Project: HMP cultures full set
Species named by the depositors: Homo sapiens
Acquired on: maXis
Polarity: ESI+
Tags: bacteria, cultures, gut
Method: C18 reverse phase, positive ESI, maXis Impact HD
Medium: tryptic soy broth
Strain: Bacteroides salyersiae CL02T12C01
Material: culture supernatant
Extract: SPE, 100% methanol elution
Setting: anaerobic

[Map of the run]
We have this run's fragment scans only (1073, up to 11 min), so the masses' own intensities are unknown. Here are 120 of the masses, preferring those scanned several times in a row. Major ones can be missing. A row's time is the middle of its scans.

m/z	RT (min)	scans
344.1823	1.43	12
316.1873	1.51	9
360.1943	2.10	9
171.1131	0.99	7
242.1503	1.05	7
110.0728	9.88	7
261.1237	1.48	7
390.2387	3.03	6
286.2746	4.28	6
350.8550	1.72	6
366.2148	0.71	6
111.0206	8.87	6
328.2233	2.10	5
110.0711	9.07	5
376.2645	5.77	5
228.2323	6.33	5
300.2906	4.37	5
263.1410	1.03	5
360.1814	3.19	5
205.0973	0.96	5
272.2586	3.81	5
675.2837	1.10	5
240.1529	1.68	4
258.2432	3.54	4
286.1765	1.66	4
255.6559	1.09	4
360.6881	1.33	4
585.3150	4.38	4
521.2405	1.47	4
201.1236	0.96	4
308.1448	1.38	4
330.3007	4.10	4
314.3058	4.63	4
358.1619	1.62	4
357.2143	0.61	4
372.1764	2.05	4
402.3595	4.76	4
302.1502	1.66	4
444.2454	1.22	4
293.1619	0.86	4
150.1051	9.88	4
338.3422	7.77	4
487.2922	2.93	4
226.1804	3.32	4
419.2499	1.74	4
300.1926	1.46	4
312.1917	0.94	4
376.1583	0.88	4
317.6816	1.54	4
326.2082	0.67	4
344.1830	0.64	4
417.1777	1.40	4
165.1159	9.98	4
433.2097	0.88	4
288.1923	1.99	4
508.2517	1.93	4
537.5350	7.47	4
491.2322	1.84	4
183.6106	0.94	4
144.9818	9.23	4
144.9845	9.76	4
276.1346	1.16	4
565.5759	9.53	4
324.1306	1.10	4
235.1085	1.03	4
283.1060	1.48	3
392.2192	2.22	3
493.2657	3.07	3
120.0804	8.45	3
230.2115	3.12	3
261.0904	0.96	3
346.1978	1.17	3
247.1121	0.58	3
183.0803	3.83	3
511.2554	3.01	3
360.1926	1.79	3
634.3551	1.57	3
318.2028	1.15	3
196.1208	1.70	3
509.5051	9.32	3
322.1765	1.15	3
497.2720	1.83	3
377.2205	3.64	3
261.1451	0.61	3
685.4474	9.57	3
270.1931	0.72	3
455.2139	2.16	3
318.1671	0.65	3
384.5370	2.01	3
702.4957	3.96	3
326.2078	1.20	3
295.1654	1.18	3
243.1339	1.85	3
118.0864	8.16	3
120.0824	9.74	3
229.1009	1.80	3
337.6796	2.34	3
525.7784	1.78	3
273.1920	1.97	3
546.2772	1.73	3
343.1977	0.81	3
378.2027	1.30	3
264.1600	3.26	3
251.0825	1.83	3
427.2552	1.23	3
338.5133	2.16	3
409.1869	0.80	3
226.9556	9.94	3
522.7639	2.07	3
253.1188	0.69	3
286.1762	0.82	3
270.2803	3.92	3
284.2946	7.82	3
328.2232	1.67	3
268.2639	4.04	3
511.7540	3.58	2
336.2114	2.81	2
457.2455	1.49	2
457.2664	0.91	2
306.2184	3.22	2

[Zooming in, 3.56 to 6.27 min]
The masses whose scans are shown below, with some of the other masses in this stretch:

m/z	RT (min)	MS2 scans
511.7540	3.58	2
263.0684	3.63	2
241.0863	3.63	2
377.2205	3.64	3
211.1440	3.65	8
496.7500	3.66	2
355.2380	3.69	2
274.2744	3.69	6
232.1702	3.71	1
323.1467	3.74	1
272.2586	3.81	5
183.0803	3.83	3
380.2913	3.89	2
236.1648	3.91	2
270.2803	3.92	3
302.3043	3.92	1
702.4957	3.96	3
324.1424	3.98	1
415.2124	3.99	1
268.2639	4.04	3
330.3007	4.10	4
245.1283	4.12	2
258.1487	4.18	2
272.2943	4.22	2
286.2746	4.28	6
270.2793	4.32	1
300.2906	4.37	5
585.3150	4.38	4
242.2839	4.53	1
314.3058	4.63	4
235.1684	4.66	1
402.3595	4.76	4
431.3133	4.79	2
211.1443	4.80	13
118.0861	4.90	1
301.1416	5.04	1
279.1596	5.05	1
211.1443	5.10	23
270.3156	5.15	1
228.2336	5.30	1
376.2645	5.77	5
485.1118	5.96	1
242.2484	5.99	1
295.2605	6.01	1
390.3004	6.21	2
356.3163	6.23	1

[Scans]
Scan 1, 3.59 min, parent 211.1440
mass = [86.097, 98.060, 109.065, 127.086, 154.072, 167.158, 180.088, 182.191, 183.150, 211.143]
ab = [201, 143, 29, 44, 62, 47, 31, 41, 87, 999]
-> The ion is C11H19N2O2+. Confidence 0.99.
Peaks:
211.143: C11H19N2O2+ (precursor)
183.150: C10H19N2O+
127.086: C6H11N2O+
109.065: C7H9O+
98.060: C5H8NO+
86.097: C5H12N+
Chance of each structure for C11H18N2O2 [M+H]+:
Cyclo(proline-leucine), CC(C)CC1NC(=O)C2CCCN2C1=O (19%)
not listed (81%)

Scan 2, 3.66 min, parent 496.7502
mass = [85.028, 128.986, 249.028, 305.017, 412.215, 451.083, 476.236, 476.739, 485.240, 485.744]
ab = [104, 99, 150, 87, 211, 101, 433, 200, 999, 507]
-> Fragments with one fitting formula: 85.028 C4H5O2+. No formula scored well. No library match.

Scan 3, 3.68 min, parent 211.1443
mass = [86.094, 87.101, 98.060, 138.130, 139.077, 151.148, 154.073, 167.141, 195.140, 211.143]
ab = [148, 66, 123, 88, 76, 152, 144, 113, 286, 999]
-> Ion formula probably C11H19N2O2+.

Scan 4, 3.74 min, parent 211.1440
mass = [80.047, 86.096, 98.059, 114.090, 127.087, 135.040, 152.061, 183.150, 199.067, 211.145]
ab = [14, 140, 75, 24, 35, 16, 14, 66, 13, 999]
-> The ion is C11H19N2O2+. Confidence 1.00.
Peaks:
211.145: C11H19N2O2+ (precursor)
183.150: C10H19N2O+
127.087: C6H11N2O+
114.090: C6H12NO+
98.059: C5H8NO+
86.096: C5H12N+
Chance of each structure for C11H18N2O2 [M+H]+:
Cyclo(proline-leucine), CC(C)CC1NC(=O)C2CCCN2C1=O (13%)
not listed (87%)

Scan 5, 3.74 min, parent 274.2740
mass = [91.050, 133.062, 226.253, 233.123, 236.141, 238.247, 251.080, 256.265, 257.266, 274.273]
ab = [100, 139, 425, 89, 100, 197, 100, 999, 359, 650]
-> C16H36NO2+; most likely C16H35NO2 as [M+H]+. No structure assigned. Confidence 0.82.
Peaks:
274.273: C16H36NO2+ (precursor)
256.265: C16H34NO+
226.253: C15H32N+

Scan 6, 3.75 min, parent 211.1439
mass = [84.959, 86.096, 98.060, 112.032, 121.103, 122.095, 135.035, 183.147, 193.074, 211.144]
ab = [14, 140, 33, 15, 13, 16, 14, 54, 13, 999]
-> C11H19N2O2+; most likely C11H18N2O2 as [M+H]+. No structure assigned. Confidence 0.78. Class: Carboxylic acids and derivatives.
Peaks:
211.144: C11H19N2O2+ (precursor)
98.060: C5H8NO+
86.096: C5H12N+

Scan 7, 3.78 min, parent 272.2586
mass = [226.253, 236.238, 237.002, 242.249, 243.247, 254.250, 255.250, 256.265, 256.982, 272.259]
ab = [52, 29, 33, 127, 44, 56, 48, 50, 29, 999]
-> C16H34NO2+; most likely C16H33NO2 as [M+H]+. No structure assigned.

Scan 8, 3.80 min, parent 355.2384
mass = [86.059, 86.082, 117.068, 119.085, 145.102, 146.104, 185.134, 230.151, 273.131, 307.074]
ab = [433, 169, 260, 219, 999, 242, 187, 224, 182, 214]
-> Ion formula probably C22H31N2O2+. A better scan would help confirm this. Some main peaks are unassigned, so the spectrum may be mixed.

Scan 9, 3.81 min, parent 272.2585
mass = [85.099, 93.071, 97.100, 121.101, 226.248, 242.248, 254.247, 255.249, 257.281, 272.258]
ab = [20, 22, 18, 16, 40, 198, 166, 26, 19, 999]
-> C16H34NO2+; most likely C16H33NO2 as [M+H]+. No structure assigned. Confidence 0.76.
Peaks:
272.258: C16H34NO2+ (precursor)
254.247: C16H32NO+
242.248: C15H32NO+
121.101: C9H13+
97.100: C7H13+

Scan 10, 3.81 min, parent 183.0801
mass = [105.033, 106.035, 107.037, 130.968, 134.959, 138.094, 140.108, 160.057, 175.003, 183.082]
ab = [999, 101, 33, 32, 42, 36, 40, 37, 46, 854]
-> [M+H]+ of C13H10O, probably Benzophenone, O=C(c1ccccc1)c1ccccc1. Confidence 0.86. Class: Benzene and substituted derivatives. A better scan would help confirm this.
Peaks:
183.082: C13H11O+ (precursor)
105.033: C7H5O+ benzoyl
Chance of each structure for C13H10O [M+H]+:
Benzophenone, O=C(c1ccccc1)c1ccccc1 (86%)
not listed (14%)

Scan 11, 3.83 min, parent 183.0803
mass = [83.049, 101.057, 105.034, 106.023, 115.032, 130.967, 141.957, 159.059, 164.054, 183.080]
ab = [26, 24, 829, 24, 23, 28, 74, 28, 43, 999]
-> C13H11O+; most likely C13H10O as [M+H]+. No structure assigned. A better scan would help confirm this. Confidence 0.71.
Peaks:
183.080: C13H11O+ (precursor)
105.034: C7H5O+
Chance of each structure for C13H10O [M+H]+:
Benzophenone, O=C(c1ccccc1)c1ccccc1 (20%)
not listed (80%)

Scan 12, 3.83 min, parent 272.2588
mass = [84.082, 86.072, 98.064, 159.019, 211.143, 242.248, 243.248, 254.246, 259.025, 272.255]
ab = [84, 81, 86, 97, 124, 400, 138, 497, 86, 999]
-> Precursor loses CH2O to 242.248. Tentative formulas, best first: C16H34NO2+ 0.75. If right, neutral C16H33NO2, [M+H]+. Under C16H34NO2+: fragment formulas: 254.246 C16H32NO+, 242.248 C15H32NO+. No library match.

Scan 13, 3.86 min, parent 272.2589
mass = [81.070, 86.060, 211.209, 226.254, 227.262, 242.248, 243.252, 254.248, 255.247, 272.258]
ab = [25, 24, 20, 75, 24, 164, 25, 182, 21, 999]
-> Tentatively 3-dehydrohexadecasphinganine, CCCCCCCCCCCCCC(=O)C(N)CO or a related isomer (C16H33NO2, [M+H]+). Confidence 0.51.
Peaks:
272.258: C16H34NO2+ (precursor)
254.248: C16H32NO+
242.248: C15H32NO+
226.254: C15H32N+
86.060: C4H8NO+
81.070: C6H9+

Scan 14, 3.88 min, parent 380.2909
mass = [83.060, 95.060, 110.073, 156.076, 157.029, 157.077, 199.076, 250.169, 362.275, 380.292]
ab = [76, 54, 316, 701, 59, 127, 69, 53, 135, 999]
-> Tentatively His-C15:0, CCCCCCCCCCCCCCC(=O)NC(Cc1ncc[nH]1)C(=O)O or a related isomer (C21H37N3O3, [M+H]+). Confidence 0.58. Class: Carboxylic acids and derivatives.
Peaks:
380.292: C21H38N3O3+ (precursor)
199.076: C13H11O2+
156.076: C6H10N3O2+
95.060: C5H7N2+
83.060: C4H7N2+
Chance of each structure for C21H37N3O3 [M+H]+:
His-C15:0, CCCCCCCCCCCCCCC(=O)NC(Cc1ncc[nH]1)C(=O)O (10%)
not listed (90%)

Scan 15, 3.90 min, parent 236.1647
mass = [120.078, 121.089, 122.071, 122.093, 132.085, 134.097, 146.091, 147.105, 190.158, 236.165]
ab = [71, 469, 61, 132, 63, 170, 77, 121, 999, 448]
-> C14H22NO2+; most likely C14H21NO2 as [M+H]+. No structure assigned. Confidence 0.83. Class: Carboxylic acids and derivatives. A better scan would help confirm this.
Peaks:
236.165: C14H22NO2+ (precursor)
190.158: C13H20N+
147.105: C10H13N+•
134.097: C9H12N+
121.089: C8H11N+•

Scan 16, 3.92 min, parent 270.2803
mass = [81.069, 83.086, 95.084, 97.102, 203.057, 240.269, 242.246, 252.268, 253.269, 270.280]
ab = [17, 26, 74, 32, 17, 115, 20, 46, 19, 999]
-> C17H36NO+; most likely C17H35NO as [M+H]+. No structure assigned. Confidence 0.76.
Peaks:
270.280: C17H36NO+ (precursor)
252.268: C17H34N+
242.246: C15H32NO+
240.269: C16H34N+
97.102: C7H13+
83.086: C6H11+
81.069: C6H9+

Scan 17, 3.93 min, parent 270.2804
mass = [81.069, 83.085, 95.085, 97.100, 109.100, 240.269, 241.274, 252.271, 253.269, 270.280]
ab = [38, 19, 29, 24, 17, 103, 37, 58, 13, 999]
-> C17H36NO+; most likely C17H35NO as [M+H]+. No structure assigned. Confidence 0.79.
Peaks:
270.280: C17H36NO+ (precursor)
240.269: C16H34N+
109.100: C8H13+
95.085: C7H11+
83.085: C6H11+
81.069: C6H9+

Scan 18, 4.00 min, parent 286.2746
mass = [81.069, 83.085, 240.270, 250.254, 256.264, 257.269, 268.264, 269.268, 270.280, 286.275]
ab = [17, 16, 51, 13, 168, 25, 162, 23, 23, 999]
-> C17H36NO2+; most likely C17H35NO2 as [M+H]+. No structure assigned. Confidence 0.86.
Peaks:
286.275: C17H36NO2+ (precursor)
268.264: C17H34NO+
256.264: C16H34NO+
250.254: C17H32N+
240.270: C16H34N+
83.085: C6H11+
81.069: C6H9+
Chance of each structure for C17H35NO2 [M+H]+:
3-dehydro-15-methylhexadecasphinganine, CC(C)CCCCCCCCCCCC(=O)C(N)CO (16%)
2-amino-1-hydroxyheptadecan-3-one, CCCCCCCCCCCCCCC(=O)C(N)CO (7%)
not listed (77%)

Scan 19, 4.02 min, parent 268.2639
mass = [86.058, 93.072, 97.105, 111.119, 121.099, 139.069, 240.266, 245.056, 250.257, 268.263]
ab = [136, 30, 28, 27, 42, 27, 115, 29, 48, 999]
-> C17H34NO+; most likely C17H33NO as [M+H]+. No structure assigned.

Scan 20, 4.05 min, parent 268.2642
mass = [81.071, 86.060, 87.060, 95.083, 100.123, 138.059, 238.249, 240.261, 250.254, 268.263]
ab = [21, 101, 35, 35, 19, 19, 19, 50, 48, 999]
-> Ion formula probably C17H34NO+.

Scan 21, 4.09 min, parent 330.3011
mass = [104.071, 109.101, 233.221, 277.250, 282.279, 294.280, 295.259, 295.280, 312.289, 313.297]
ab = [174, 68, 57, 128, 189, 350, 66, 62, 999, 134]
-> C19H40NO3+; most likely C19H39NO3 as [M+H]+. No structure assigned. Confidence 0.82.
Peaks:
312.289: C19H38NO2+
294.280: C19H36NO+
282.279: C18H36NO+
109.101: C8H13+
104.071: C4H10NO2+

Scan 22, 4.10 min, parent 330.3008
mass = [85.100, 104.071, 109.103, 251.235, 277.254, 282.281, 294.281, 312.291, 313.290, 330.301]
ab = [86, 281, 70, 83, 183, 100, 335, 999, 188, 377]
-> C19H40NO3+; most likely C19H39NO3 as [M+H]+. No structure assigned. Confidence 0.80.
Peaks:
330.301: C19H40NO3+ (precursor)
312.291: C19H38NO2+
294.281: C19H36NO+
277.254: C19H33O+
251.235: C17H31O+
104.071: C4H10NO2+
85.100: C6H13+

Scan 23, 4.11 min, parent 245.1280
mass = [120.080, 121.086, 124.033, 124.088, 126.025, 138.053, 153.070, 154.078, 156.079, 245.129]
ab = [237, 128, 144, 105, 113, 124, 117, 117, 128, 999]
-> Tentatively cyclo(L-Phe-D-Pro), O=C1NC(Cc2ccccc2)C(=O)N2CCCC12 or a related isomer (C14H16N2O2, [M+H]+).

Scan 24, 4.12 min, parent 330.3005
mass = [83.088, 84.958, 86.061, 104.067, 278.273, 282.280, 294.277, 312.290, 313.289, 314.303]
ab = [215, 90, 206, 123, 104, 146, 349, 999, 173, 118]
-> The ion is C19H40NO3+. Confidence 0.96.
Peaks:
312.290: C19H38NO2+
294.277: C19H36NO+
282.280: C18H36NO+
86.061: C4H8NO+

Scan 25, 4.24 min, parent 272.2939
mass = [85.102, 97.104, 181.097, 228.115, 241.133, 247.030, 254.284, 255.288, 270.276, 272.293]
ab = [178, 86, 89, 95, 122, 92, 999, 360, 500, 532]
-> C17H38NO+; most likely C17H37NO as [M+H]+. No structure assigned. Confidence 0.90.
Peaks:
272.293: C17H38NO+ (precursor)
254.284: C17H36N+
85.102: C6H13+
Chance of each structure for C17H37NO [M+H]+:
1-desoxymethylsphinganine (m17:0), CCCCCCCCCCCCCCCC(O)CN (14%)
not listed (86%)

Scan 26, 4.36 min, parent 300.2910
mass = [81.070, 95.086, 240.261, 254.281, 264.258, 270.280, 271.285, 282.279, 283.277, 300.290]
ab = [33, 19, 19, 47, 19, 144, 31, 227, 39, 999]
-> The ion is C18H38NO2+. Confidence 0.97.
Peaks:
300.290: C18H38NO2+ (precursor)
282.279: C18H36NO+
270.280: C17H36NO+
95.086: C7H11+
81.070: C6H9+

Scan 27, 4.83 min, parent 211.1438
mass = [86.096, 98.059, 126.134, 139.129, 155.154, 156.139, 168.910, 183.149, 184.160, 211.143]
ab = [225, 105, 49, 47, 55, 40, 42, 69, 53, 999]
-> The ion is C11H19N2O2+. Confidence 0.99. Class: Carboxylic acids and derivatives.
Peaks:
211.143: C11H19N2O2+ (precursor)
183.149: C10H19N2O+
156.139: C9H18NO+
155.154: C9H19N2+
98.059: C5H8NO+
86.096: C5H12N+
Chance of each structure for C11H18N2O2 [M+H]+:
Cyclo(proline-leucine), CC(C)CC1NC(=O)C2CCCN2C1=O (11%)
CCCCC1NC(=O)C2CCCN2C1=O (4%)
not listed (85%)

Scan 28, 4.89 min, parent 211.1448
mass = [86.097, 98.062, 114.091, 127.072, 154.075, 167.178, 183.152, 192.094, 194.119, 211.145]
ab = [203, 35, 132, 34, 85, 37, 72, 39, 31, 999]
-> [M+H]+ of C11H18N2O2: Cyclo(proline-leucine), CC(C)CC1NC(=O)C2CCCN2C1=O, or an isomer much like it. Confidence 0.93.
Peaks:
211.145: C11H19N2O2+ (precursor)
154.075: C7H10N2O2+•
114.091: C6H12NO+
86.097: C5H12N+
Chance of each structure for C11H18N2O2 [M+H]+:
Cyclo(proline-leucine), CC(C)CC1NC(=O)C2CCCN2C1=O (43%)
CCCCC1NC(=O)C2CCCN2C1=O (7%)
not listed (50%)

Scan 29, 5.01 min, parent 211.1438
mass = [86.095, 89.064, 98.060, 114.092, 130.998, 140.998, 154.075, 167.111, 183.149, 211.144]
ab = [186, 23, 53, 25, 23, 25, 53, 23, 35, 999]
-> C11H19N2O2+; most likely C11H18N2O2 as [M+H]+. No structure assigned. Confidence 0.90.
Peaks:
211.144: C11H19N2O2+ (precursor)
183.149: C10H19N2O+
114.092: C6H12NO+
98.060: C5H8NO+
86.095: C5H12N+
Chance of each structure for C11H18N2O2 [M+H]+:
Cyclo(proline-leucine), CC(C)CC1NC(=O)C2CCCN2C1=O (11%)
CCCCC1NC(=O)C2CCCN2C1=O (6%)
not listed (83%)

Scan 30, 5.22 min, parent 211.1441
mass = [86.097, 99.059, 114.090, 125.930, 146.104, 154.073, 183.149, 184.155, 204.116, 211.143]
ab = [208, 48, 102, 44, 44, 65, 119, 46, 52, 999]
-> [M+H]+ of C11H18N2O2: Cyclo(proline-leucine), CC(C)CC1NC(=O)C2CCCN2C1=O, or an isomer much like it. Confidence 0.93.
Peaks:
211.143: C11H19N2O2+ (precursor)
183.149: C10H19N2O+
154.073: C7H10N2O2+•
86.097: C5H12N+
Chance of each structure for C11H18N2O2 [M+H]+:
Cyclo(proline-leucine), CC(C)CC1NC(=O)C2CCCN2C1=O (43%)
CCCCC1NC(=O)C2CCCN2C1=O (4%)
not listed (53%)

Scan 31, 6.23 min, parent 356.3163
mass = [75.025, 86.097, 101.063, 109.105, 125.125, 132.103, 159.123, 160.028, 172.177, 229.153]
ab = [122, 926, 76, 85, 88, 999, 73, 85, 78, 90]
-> C21H42NO3+; most likely C21H41NO3 as [M+H]+. No structure assigned. Confidence 0.83. Class: Carboxylic acids and derivatives.
Peaks:
132.103: C6H14NO2+
86.097: C5H12N+
Chance of each structure for C21H41NO3 [M+H]+:
3-methyl-2-(pentadecanoylamino)pentanoic acid, CCCCCCCCCCCCCCC(=O)NC(C(=O)O)C(C)CC (10%)
4-methyl-2-(pentadecanoylamino)pentanoic acid, CCCCCCCCCCCCCCC(=O)NC(CC(C)C)C(=O)O (in silico) (5%)
not listed (85%)

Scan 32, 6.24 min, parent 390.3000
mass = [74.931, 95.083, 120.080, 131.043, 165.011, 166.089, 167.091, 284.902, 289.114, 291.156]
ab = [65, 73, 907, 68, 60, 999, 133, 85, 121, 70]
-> The ion is C24H40NO3+. A better scan would help confirm this. Some main peaks are unassigned, so the spectrum may be mixed.

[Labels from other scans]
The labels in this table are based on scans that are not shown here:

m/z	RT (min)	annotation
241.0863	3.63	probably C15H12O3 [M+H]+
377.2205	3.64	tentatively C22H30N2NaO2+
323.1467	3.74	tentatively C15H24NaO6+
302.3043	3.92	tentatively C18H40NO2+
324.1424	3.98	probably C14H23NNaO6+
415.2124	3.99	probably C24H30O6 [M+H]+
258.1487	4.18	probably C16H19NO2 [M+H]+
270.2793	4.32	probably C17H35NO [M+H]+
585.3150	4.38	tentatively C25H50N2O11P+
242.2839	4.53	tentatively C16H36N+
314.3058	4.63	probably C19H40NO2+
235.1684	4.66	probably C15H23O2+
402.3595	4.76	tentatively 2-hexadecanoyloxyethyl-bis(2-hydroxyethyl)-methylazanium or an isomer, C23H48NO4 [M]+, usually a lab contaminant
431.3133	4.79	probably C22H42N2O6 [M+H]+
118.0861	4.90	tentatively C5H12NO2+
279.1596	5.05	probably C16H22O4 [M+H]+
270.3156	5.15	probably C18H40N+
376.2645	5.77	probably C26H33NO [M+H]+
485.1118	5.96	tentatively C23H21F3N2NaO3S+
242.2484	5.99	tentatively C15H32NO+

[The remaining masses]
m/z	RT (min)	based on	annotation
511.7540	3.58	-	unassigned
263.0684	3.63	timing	probably [M+Na]+ of the molecule that gives 241.0863 (C15H12O3)
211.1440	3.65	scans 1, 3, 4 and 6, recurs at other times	probably C11H18N2O2 [M+H]+ (perhaps background, or a peak's tail)
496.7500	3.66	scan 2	unassigned
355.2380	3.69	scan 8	tentatively C22H31N2O2+ (the spectrum may be mixed)
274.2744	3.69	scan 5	probably C16H35NO2 [M+H]+
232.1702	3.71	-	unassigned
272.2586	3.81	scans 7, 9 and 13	tentatively 3-dehydrohexadecasphinganine or an isomer, C16H33NO2 [M+H]+
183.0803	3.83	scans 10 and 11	likely Benzophenone, C13H10O [M+H]+, usually a lab contaminant
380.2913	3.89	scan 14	tentatively His-C15:0 or an isomer, C21H37N3O3 [M+H]+
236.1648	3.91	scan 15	probably C14H21NO2 [M+H]+
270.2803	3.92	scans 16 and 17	probably C17H35NO [M+H]+
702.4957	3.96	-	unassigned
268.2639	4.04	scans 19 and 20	probably C17H33NO [M+H]+
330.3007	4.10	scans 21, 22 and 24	probably C19H39NO3 [M+H]+
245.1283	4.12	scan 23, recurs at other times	tentatively cyclo(L-Phe-D-Pro) or an isomer, C14H16N2O2 [M+H]+ (perhaps background, or a peak's tail)
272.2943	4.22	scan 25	probably C17H37NO [M+H]+
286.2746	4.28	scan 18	probably C17H35NO2 [M+H]+
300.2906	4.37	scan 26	C18H38NO2+
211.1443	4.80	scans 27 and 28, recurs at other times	Cyclo(proline-leucine) or an isomer, C11H18N2O2 [M+H]+ (perhaps background, or a peak's tail)
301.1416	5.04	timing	probably [M+Na]+ of the molecule that gives 279.1596 (C16H22O4)
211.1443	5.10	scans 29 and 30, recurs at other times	Cyclo(proline-leucine) or an isomer, C11H18N2O2 [M+H]+ (perhaps background, or a peak's tail)
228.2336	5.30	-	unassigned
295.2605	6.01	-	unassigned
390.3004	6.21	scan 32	probably C24H40NO3+ (the spectrum may be mixed)
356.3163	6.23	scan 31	probably C21H41NO3 [M+H]+

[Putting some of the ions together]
- At 3.63 min, 2 masses probably come from one molecule, C15H12O3: 241.0863 [M+H]+ and 263.0684 [M+Na]+.
- At 5.05 min, 2 masses probably come from one molecule, C16H22O4: 279.1596 [M+H]+ and 301.1416 [M+Na]+.